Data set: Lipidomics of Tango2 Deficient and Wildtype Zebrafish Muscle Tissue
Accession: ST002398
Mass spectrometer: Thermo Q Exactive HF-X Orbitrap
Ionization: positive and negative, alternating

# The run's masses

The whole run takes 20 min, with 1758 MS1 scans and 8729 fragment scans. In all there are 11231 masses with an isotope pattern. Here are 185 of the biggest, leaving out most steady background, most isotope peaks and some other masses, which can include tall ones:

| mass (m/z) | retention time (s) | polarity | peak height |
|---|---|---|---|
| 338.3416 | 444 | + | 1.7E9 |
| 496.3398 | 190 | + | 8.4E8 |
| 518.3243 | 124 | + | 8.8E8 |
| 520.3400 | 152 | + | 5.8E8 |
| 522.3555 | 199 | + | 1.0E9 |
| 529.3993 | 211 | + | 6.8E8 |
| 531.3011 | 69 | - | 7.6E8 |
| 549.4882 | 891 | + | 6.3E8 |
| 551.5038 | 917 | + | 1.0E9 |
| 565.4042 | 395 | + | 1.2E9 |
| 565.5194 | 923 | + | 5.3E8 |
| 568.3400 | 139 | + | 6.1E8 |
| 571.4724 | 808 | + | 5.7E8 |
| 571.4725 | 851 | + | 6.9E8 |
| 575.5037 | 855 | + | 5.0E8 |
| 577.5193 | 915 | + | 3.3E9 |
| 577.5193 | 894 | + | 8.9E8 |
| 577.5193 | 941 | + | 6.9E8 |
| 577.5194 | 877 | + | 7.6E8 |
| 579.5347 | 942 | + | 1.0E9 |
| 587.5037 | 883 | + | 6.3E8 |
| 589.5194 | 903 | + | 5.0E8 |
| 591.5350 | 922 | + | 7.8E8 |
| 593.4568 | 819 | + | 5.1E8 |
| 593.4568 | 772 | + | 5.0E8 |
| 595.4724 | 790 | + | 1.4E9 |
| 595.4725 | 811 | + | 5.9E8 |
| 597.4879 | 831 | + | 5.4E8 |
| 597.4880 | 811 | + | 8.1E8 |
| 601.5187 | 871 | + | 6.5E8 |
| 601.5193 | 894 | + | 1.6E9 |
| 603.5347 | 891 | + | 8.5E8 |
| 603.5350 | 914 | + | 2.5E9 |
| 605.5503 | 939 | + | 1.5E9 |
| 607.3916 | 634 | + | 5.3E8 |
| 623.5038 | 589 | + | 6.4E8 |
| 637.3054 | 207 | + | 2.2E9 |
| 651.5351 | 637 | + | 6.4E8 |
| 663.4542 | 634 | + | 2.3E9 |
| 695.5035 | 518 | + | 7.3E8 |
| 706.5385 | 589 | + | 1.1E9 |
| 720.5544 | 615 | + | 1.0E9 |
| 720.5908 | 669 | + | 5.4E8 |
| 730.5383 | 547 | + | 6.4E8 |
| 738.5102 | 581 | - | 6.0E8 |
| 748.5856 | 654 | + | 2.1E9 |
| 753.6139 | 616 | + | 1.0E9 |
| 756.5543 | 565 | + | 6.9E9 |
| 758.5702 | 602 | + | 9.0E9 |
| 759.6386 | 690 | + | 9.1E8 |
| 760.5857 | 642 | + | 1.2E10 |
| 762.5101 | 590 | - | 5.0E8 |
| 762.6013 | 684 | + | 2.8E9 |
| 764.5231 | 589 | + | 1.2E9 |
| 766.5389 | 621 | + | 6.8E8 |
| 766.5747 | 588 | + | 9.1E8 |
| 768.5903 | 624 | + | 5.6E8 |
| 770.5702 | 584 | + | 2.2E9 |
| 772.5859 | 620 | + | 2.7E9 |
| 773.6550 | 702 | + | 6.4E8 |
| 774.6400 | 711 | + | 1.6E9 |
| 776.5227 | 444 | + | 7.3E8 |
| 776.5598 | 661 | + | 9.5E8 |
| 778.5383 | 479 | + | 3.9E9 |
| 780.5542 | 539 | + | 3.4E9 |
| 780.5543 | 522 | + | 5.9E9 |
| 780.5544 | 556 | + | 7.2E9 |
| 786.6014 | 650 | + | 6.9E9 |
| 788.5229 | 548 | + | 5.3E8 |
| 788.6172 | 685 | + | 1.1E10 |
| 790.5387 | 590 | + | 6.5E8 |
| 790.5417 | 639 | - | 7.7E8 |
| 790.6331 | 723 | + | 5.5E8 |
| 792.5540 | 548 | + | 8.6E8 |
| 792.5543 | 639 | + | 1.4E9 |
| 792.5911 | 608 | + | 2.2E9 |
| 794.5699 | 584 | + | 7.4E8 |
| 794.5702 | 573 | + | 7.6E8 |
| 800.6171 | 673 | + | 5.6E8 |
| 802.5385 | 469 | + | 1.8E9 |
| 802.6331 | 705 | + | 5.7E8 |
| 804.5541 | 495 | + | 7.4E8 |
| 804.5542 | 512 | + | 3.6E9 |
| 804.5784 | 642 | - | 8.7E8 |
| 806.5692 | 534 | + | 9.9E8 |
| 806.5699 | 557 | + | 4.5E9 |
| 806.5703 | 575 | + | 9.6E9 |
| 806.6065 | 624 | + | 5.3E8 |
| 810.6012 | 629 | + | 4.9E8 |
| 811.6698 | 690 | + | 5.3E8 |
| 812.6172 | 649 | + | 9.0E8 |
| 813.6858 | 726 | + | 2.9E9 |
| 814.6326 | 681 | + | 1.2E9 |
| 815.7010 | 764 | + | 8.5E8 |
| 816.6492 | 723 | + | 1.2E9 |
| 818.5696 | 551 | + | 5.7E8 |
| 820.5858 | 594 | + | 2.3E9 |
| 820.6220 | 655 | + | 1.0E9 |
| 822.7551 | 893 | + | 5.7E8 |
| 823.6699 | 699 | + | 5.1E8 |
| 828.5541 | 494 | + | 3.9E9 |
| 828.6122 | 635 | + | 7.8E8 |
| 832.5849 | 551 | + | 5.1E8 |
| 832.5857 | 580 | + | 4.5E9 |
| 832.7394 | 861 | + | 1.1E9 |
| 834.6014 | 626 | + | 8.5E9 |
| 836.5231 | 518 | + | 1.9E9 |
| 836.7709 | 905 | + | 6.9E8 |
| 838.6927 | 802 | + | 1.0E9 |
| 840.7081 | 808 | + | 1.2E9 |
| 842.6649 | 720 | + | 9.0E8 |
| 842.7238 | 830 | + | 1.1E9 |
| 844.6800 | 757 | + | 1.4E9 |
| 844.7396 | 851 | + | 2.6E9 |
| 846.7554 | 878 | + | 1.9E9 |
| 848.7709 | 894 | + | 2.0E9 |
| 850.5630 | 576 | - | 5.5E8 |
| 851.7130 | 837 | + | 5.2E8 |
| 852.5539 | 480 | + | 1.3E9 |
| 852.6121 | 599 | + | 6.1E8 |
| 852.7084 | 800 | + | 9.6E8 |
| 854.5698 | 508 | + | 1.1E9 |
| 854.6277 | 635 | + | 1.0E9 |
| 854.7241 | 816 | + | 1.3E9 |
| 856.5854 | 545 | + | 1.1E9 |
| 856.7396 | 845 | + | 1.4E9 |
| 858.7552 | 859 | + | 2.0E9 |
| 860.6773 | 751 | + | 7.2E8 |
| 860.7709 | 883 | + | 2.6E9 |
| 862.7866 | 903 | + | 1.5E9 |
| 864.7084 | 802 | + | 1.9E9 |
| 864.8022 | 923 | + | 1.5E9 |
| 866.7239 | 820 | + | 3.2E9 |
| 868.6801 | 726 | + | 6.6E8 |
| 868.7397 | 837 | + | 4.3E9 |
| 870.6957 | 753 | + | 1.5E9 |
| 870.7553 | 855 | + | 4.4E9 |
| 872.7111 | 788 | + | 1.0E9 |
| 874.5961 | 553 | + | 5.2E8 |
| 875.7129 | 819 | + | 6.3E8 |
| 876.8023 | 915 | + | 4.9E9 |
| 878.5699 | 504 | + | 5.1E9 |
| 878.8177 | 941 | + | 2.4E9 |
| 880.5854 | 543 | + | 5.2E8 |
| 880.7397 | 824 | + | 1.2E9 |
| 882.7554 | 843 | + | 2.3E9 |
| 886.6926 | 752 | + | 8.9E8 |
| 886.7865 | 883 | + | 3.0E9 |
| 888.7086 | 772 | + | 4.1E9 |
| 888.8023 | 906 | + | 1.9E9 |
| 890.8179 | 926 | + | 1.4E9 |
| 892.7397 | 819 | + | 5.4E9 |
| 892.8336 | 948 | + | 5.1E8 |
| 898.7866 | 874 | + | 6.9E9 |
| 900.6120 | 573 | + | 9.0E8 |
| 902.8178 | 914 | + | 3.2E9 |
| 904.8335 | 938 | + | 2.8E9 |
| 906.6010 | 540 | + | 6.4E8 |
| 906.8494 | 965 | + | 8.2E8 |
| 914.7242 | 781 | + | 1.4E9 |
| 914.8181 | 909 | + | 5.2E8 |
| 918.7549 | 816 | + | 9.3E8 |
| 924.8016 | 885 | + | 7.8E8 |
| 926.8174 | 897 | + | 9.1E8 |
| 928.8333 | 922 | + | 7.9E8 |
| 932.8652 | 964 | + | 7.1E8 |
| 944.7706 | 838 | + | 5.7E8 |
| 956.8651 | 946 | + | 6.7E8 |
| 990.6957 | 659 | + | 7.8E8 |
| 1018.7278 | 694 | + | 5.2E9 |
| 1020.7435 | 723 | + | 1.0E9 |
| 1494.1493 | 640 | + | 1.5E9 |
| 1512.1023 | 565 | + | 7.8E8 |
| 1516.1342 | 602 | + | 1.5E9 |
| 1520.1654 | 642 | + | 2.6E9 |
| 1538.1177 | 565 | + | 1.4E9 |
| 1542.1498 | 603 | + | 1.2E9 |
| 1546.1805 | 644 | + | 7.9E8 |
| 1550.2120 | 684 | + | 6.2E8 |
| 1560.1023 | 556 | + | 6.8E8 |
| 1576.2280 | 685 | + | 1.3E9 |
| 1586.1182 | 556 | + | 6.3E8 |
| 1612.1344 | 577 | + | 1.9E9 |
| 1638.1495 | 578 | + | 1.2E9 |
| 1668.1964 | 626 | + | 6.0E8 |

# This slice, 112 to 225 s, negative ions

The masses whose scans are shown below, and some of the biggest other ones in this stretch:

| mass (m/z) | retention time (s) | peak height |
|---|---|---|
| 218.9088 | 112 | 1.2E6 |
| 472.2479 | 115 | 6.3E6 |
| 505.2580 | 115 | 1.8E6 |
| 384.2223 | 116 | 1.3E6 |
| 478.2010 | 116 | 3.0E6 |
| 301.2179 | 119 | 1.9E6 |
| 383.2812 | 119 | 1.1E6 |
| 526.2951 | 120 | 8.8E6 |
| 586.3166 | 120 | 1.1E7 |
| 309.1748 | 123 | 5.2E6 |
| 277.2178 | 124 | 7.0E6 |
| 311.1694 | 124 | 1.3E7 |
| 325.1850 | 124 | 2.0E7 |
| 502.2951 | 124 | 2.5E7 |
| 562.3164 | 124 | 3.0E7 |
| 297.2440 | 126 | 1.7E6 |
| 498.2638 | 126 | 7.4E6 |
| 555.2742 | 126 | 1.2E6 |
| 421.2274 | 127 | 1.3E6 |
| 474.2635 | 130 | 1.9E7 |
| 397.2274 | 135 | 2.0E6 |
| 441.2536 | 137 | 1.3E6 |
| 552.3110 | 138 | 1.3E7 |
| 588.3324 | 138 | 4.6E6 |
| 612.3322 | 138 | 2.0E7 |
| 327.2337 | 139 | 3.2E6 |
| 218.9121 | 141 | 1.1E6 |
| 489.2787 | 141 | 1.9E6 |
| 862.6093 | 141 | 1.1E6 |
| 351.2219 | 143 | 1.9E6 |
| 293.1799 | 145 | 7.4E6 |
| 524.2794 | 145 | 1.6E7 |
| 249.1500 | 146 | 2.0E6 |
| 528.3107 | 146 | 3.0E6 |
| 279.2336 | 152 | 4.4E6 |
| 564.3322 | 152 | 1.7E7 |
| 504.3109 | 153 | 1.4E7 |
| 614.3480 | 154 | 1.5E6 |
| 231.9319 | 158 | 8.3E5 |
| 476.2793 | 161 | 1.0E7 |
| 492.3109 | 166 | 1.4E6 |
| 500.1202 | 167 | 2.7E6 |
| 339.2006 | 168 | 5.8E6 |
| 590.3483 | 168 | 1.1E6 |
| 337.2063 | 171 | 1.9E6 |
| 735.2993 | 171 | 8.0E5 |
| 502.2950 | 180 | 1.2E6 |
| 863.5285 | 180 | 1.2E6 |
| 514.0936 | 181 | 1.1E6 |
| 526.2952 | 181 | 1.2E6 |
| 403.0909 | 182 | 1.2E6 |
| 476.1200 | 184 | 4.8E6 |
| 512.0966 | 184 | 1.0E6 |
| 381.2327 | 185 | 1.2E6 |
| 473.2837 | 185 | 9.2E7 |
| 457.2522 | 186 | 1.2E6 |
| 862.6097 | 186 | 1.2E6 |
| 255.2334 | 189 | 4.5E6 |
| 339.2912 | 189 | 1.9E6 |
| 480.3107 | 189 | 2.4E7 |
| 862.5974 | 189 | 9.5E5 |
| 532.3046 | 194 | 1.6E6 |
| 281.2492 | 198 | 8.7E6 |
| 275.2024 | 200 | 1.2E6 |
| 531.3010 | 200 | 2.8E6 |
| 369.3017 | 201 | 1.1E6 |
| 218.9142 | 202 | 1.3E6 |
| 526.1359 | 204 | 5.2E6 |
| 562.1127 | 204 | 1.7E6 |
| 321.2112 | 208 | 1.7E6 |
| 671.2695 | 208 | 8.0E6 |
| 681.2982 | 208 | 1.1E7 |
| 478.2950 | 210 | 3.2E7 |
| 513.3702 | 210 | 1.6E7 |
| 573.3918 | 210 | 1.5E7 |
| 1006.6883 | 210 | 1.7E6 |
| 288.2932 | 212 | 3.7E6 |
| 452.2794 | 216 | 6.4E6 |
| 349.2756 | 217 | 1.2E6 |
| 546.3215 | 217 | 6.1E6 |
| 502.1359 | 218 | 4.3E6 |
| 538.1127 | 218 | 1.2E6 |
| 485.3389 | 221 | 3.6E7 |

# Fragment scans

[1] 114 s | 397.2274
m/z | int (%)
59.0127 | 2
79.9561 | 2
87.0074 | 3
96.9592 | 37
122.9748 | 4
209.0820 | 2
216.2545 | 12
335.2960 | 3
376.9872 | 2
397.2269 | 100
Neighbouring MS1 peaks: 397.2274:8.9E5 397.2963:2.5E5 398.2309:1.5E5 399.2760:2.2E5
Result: Tentative composition C18H37O7S-. Another ion of the same compound would help confirm this.

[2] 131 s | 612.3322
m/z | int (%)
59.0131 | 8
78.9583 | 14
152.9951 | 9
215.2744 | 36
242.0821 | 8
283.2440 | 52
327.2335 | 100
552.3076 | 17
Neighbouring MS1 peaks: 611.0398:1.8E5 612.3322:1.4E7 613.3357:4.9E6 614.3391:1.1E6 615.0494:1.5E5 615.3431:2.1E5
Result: A weak lead: LPC 22:6, C30H50NO7P, [M+HCOO]-.
Assigned peaks: 283.2440 C21H31-; 327.2335 C22H31O2-

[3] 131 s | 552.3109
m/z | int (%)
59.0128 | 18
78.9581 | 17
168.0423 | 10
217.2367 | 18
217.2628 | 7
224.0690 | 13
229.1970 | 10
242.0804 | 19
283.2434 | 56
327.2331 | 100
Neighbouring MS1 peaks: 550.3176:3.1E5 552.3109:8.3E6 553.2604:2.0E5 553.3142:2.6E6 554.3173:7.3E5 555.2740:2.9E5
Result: Tentative composition C29H47NO7P-. Another ion of the same compound would help confirm this.
Assigned peaks: 229.1970 C17H25-; 242.0804 C7H17NO6P-; 283.2434 C21H31-; 327.2331 C15H36O5P-

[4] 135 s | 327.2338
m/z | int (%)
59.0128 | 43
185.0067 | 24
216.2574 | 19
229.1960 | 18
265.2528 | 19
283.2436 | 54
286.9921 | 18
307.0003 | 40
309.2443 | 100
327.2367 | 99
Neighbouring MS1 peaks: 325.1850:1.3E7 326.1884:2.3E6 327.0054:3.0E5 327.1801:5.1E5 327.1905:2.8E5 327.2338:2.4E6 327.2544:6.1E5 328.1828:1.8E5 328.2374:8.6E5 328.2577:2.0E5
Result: Elutes with scan 2, whose fragments include this mass, so it may be a piece formed before the scan. From this scan alone: Tentative composition C22H31O2-.

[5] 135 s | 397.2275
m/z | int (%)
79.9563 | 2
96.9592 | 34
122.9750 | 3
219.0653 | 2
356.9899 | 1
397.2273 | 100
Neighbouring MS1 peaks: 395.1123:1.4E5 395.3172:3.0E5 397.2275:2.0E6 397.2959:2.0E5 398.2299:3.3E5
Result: Tentative composition C18H37O7S-. Another ion of the same compound would help confirm this.

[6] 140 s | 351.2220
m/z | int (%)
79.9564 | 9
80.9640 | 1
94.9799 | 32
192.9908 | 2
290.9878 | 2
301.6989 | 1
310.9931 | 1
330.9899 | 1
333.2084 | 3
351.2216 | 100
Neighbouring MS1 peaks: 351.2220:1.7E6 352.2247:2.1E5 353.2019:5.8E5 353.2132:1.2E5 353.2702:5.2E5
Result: Tentative composition C17H35O5S-. Another ion of the same compound would help confirm this.

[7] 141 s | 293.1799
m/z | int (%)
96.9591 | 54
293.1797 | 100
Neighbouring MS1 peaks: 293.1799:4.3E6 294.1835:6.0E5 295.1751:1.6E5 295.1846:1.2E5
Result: C14H29O4S-; most likely C14H30O4S as [M-H]-. No structure assigned.

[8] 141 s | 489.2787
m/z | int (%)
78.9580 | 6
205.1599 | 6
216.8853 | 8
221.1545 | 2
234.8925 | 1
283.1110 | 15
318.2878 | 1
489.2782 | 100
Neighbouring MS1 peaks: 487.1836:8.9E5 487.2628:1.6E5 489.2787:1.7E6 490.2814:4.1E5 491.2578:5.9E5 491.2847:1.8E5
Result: The ion is C28H42O5P-. This scan alone may not settle the call.
Assigned peaks: 205.1599 C14H21O-; 283.1110 C14H20O4P-; 489.2782 precursor

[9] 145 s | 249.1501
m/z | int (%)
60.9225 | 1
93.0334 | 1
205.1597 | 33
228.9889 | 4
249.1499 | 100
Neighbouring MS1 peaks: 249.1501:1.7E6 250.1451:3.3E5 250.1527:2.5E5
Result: C15H21O3-; most likely C15H22O3 as [M-H]-. No structure assigned.

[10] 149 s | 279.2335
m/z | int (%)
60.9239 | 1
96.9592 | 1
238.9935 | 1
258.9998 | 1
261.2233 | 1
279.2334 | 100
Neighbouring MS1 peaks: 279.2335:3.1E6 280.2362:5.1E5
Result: Tentative composition C18H31O2-. Possibly formed in the source.

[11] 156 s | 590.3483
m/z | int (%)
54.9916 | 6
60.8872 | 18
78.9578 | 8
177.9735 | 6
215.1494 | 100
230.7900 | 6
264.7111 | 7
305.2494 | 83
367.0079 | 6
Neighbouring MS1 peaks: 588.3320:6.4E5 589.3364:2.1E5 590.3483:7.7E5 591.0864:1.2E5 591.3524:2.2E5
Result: The ion is C29H53NO9P-. This scan alone may not settle the call. Much of the strong signal is not assigned to this ion.

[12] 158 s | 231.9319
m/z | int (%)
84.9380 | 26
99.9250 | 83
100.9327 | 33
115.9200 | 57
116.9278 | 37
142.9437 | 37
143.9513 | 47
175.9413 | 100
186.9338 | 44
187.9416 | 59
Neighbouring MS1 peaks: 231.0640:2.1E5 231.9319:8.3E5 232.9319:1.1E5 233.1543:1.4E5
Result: Likely inorganic or metal-containing ion.

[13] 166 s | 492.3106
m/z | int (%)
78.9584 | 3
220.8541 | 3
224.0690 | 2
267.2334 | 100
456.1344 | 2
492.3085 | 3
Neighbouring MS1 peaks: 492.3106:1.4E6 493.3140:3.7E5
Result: C24H47NO7P-; most likely C24H48NO7P as [M-H]-. No structure assigned.
Assigned peaks: 267.2334 C17H31O2-; 492.3085 precursor
Ranked candidates for C24H48NO7P [M-H]-: CCCCCCCC=CCCCCCCCC(=O)OCC(O)COP(=O)(O)OCCN(C)C (in silico), p=0.10; CCCCCCC1CC1CCCCCCCC(=O)OCC(O)COP(=O)(O)OCCN(C)C (in silico), p=0.05; something else, p=0.85

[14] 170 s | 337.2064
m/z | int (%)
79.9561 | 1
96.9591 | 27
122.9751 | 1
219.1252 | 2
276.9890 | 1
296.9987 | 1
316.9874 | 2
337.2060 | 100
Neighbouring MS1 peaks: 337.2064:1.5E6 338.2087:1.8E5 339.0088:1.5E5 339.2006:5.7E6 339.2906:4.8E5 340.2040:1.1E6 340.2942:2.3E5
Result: The ion is C16H33O5S-.

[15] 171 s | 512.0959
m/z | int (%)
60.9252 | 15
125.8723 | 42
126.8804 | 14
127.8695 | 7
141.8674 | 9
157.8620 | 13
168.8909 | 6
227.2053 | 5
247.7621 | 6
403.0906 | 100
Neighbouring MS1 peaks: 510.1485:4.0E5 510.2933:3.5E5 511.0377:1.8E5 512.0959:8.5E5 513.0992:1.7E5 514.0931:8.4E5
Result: Likely inorganic or metal-containing ion.

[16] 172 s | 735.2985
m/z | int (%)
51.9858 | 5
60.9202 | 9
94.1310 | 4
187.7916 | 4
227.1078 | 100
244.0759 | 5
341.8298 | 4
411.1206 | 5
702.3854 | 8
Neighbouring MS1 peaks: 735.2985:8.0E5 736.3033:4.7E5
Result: Formula candidates: C48H39N4O4-, score 0.08. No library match.

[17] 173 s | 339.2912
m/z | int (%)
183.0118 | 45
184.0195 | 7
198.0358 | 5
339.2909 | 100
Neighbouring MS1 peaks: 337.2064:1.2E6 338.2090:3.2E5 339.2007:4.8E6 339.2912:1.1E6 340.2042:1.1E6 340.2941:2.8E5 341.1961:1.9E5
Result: Tentative composition C21H39O3-. This scan alone may not settle the call. The spectrum may be mixed.

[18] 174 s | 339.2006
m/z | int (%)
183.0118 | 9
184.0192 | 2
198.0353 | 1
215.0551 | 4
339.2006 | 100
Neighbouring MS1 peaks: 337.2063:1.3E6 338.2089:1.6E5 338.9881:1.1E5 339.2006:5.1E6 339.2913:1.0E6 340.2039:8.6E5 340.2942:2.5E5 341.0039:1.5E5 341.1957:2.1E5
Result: C19H31O3S-; most likely C19H32O3S as [M-H]-. No structure assigned.

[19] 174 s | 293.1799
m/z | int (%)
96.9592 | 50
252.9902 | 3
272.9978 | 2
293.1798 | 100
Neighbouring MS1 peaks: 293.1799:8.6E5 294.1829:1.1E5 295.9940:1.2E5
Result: C14H29O4S-; most likely C14H30O4S as [M-H]-. No structure assigned.

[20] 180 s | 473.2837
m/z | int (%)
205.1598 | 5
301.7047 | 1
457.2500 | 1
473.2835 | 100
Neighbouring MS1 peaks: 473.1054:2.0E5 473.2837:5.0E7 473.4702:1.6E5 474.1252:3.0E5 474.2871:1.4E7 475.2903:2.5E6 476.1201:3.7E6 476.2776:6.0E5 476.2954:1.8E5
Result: Tentative composition C28H42O4P-. This scan alone may not settle the call.
Assigned peaks: 205.1598 C14H21O-; 473.2835 precursor
Ranked candidates for C28H43O4P [M-H]-: CC(C)(C)CC(C)(C)c1ccc(OP(=O)(O)Oc2ccc(C(C)(C)CC(C)(C)C)cc2)cc1, p=0.28; bis(2,4-ditert-butylphenyl) hydrogen phosphate, CC(C)(C)c1ccc(OP(=O)(O)Oc2ccc(C(C)(C)C)cc2C(C)(C)C)c(C(C)(C)C)c1, p=0.06; bis(4-octylphenyl) hydrogen phosphate, CCCCCCCCc1ccc(OP(=O)(O)Oc2ccc(CCCCCCCC)cc2)cc1, p=0.05; bis(2,3-dibutylphenyl) hydrogen phosphate, CCCCc1cccc(OP(=O)(O)Oc2cccc(CCCC)c2CCCC)c1CCCC, p=0.04; bis(2,6-dibutylphenyl) hydrogen phosphate, CCCCc1cccc(CCCC)c1OP(=O)(O)Oc1c(CCCC)cccc1CCCC, p=0.03; something else, p=0.54

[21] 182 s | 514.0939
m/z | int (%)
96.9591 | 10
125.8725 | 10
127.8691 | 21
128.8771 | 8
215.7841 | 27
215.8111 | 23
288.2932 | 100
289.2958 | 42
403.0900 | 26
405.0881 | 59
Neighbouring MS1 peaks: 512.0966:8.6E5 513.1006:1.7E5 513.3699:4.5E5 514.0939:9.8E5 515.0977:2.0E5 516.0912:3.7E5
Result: Likely inorganic or metal-containing ion. This scan alone may not settle the call.

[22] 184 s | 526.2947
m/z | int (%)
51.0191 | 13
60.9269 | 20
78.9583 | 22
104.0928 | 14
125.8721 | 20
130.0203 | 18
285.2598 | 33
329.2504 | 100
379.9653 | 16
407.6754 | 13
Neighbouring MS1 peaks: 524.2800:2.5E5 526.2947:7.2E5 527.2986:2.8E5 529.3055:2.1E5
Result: A weak lead: LPE 22:5, C27H46NO7P, [M-H]-.
Assigned peaks: 285.2598 C21H33-; 329.2504 C22H33O2-

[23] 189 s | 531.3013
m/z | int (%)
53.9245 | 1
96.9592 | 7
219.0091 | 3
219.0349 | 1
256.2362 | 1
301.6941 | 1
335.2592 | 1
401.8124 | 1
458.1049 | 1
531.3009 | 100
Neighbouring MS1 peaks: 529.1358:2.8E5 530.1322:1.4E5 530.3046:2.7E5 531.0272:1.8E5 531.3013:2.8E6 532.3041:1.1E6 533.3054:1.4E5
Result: Tentative composition C27H47O8S-.

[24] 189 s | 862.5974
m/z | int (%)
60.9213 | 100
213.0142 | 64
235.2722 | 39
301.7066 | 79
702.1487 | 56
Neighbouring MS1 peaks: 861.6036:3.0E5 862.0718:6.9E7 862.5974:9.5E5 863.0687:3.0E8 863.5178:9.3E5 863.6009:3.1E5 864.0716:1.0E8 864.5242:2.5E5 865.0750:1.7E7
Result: Tentative composition C49H85NO9P-. The spectrum may be mixed.

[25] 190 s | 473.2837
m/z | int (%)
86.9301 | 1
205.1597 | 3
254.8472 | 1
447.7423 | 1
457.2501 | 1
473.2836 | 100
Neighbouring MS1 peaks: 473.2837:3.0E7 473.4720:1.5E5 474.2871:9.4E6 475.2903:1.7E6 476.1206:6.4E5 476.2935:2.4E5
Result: Tentative composition C28H42O4P-. This scan alone may not settle the call.

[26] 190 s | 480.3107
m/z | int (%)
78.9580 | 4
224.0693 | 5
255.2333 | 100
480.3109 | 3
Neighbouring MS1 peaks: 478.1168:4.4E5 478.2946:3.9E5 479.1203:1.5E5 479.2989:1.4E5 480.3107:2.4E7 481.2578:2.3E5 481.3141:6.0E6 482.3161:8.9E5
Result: C23H47NO7P-; most likely C23H48NO7P as [M-H]-. No structure assigned. Class: Glycerophospholipids.
Assigned peaks: 255.2333 C16H31O2-; 480.3109 precursor

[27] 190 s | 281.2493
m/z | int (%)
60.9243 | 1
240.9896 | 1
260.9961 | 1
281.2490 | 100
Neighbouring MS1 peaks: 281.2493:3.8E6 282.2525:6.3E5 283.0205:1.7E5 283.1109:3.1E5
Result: The ion is C18H33O2-. This scan alone may not settle the call.

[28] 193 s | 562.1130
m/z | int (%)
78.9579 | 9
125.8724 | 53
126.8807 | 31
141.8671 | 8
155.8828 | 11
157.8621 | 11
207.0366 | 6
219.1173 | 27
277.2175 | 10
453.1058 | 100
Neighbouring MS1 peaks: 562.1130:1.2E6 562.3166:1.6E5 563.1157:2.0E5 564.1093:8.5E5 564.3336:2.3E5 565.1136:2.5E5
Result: Likely inorganic or metal-containing ion.

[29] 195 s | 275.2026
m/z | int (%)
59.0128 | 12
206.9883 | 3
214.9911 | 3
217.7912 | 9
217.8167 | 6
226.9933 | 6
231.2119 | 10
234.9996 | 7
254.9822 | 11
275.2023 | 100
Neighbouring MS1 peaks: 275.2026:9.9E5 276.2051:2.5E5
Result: The ion is C18H27O2-.

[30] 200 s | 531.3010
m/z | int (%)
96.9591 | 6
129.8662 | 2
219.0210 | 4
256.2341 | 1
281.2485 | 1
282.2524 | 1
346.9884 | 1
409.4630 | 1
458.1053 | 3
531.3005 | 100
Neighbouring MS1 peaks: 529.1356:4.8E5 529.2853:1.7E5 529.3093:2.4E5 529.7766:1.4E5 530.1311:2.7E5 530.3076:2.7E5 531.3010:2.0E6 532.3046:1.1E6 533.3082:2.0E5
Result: Tentative composition C27H47O8S-.

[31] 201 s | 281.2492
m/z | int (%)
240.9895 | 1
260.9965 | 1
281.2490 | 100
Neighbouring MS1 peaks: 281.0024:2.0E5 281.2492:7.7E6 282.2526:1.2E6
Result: The ion is C18H33O2-. Possibly formed in the source.

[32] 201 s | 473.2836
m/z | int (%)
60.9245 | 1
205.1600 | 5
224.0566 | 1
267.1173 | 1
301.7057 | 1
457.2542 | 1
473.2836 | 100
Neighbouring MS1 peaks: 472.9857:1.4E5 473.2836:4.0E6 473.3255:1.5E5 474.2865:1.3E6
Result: Tentative composition C28H42O4P-. This scan alone may not settle the call.
Assigned peaks: 205.1600 C14H21O-; 267.1173 C14H20O3P-; 457.2542 C27H38O4P-; 473.2836 precursor
Ranked candidates for C28H43O4P [M-H]-: CC(C)(C)CC(C)(C)c1ccc(OP(=O)(O)Oc2ccc(C(C)(C)CC(C)(C)C)cc2)cc1, p=0.28; bis(2,4-ditert-butylphenyl) hydrogen phosphate, CC(C)(C)c1ccc(OP(=O)(O)Oc2ccc(C(C)(C)C)cc2C(C)(C)C)c(C(C)(C)C)c1, p=0.06; bis(4-octylphenyl) hydrogen phosphate, CCCCCCCCc1ccc(OP(=O)(O)Oc2ccc(CCCCCCCC)cc2)cc1, p=0.05; bis(2,3-dibutylphenyl) hydrogen phosphate, CCCCc1cccc(OP(=O)(O)Oc2cccc(CCCC)c2CCCC)c1CCCC, p=0.04; bis(2,6-dibutylphenyl) hydrogen phosphate, CCCCc1cccc(CCCC)c1OP(=O)(O)Oc1c(CCCC)cccc1CCCC, p=0.03; something else, p=0.54

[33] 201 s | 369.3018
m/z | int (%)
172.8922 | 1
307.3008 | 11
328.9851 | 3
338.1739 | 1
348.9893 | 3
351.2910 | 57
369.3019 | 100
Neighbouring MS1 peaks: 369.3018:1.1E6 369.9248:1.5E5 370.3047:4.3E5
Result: Tentatively Docosanedioate, O=C(O)CCCCCCCCCCCCCCCCCCCCC(=O)O or a related isomer (C22H42O4, [M-H]-).
Assigned peaks: 307.3008 C21H39O-; 351.2910 C22H39O3-; 369.3019 precursor

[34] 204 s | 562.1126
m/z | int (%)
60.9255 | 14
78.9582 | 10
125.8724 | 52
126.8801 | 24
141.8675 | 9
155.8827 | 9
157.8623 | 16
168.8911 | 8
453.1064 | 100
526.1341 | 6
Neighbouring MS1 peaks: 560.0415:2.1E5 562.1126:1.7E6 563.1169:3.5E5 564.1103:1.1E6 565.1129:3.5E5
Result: Likely inorganic or metal-containing ion.

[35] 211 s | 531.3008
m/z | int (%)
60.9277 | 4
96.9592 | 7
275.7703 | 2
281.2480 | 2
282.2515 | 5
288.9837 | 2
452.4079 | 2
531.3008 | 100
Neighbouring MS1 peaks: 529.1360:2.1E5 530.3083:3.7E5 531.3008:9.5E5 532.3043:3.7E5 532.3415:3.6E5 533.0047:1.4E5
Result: Tentative composition C27H47O8S-.

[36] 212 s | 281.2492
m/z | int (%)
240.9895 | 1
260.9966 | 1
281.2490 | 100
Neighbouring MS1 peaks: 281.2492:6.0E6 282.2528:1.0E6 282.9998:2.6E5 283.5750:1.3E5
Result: The ion is C18H33O2-. Possibly formed in the source.

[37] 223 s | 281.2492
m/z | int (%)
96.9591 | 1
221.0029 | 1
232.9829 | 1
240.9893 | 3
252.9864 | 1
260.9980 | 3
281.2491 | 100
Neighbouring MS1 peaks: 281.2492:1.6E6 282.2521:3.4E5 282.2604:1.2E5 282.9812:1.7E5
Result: Tentative composition C18H33O2-. Possibly formed in the source.

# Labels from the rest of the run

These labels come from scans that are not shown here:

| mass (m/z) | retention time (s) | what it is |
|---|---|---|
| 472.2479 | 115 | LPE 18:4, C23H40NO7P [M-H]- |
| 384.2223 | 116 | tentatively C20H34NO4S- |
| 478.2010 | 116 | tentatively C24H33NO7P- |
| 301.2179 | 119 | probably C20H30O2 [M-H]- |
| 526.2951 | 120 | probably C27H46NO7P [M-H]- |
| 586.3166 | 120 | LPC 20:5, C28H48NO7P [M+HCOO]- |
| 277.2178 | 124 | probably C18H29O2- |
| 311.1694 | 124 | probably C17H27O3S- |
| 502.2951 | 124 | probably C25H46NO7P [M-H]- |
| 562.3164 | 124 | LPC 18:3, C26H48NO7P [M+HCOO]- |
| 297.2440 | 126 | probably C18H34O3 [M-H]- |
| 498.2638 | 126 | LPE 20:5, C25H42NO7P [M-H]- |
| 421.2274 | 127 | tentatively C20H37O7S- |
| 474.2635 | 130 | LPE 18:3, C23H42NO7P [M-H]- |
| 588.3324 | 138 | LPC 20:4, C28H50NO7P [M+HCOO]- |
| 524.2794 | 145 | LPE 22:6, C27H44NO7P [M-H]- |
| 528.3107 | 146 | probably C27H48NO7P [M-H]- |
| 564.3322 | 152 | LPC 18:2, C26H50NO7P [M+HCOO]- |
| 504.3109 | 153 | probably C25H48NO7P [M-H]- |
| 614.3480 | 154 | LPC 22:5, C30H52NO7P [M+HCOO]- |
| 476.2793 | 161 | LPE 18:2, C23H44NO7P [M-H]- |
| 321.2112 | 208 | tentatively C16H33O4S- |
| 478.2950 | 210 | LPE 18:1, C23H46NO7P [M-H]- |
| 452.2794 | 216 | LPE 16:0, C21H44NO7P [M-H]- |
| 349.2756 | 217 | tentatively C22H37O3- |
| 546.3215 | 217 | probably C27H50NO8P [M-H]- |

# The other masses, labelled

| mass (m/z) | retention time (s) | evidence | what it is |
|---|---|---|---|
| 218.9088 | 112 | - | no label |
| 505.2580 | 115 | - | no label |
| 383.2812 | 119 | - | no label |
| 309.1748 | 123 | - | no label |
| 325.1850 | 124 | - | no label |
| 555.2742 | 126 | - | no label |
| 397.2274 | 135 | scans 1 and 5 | tentatively C18H37O7S- |
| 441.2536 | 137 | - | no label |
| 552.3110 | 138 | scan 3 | tentatively C29H47NO7P- |
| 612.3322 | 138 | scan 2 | tentatively LPC 22:6, C30H50NO7P [M+HCOO]- |
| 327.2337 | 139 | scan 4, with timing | C22H31O2-, probably an in-source fragment of the molecule that gives 612.3322 (tentatively LPC 22:6) |
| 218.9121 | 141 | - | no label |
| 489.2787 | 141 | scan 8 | probably C28H42O5P- |
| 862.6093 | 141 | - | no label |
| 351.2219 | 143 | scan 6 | tentatively C17H35O5S- |
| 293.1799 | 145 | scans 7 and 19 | probably C14H30O4S [M-H]- |
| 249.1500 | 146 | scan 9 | probably C15H22O3 [M-H]- |
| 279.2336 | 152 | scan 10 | tentatively C18H31O2- |
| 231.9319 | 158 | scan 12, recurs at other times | probably an inorganic or metal-containing ion (perhaps background, or a peak's tail) |
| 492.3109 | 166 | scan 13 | probably C24H48NO7P [M-H]- |
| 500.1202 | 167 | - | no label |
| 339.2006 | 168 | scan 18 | probably C19H32O3S [M-H]- |
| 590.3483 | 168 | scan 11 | probably C29H53NO9P- (the spectrum may be mixed) |
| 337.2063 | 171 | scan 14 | probably C16H33O5S- |
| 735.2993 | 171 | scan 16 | no label |
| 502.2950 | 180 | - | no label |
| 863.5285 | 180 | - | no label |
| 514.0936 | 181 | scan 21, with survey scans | probably an isotope peak of 512.0966 |
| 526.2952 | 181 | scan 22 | tentatively LPE 22:5, C27H46NO7P [M-H]- |
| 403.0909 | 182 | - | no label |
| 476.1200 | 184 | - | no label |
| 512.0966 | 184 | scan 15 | probably an inorganic or metal-containing ion |
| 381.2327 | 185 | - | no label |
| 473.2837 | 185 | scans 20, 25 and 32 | tentatively C28H42O4P- |
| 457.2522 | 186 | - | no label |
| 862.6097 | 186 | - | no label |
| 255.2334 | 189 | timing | probably an in-source fragment of the molecule that gives 480.3107 (C23H48NO7P) |
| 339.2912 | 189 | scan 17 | tentatively C21H39O3- (the spectrum may be mixed) |
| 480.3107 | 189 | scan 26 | probably C23H48NO7P [M-H]- |
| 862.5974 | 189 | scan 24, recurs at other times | tentatively C49H85NO9P- (the spectrum may be mixed) (perhaps background, or a peak's tail) |
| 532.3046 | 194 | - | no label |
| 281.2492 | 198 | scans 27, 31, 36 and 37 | probably C18H33O2- |
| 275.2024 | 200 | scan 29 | probably C18H27O2- |
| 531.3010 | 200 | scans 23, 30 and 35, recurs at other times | tentatively C27H47O8S- (perhaps background, or a peak's tail) |
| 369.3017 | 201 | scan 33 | tentatively Docosanedioate or an isomer, C22H42O4 [M-H]- |
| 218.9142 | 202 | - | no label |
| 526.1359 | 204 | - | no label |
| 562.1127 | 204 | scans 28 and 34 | probably an inorganic or metal-containing ion |
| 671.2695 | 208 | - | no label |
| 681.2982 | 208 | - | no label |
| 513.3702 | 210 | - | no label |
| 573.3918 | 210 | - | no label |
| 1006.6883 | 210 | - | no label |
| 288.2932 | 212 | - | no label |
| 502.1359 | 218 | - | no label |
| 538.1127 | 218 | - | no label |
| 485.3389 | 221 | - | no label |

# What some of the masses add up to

- At 138 s, 2 masses probably come from one molecule, tentatively LPC 22:6 (C30H50NO7P): 612.3322 [M+HCOO]- and 327.2337 fragment.
- At 189 s, 2 masses probably come from one molecule, C23H48NO7P: 480.3107 [M-H]- and 255.2334 fragment.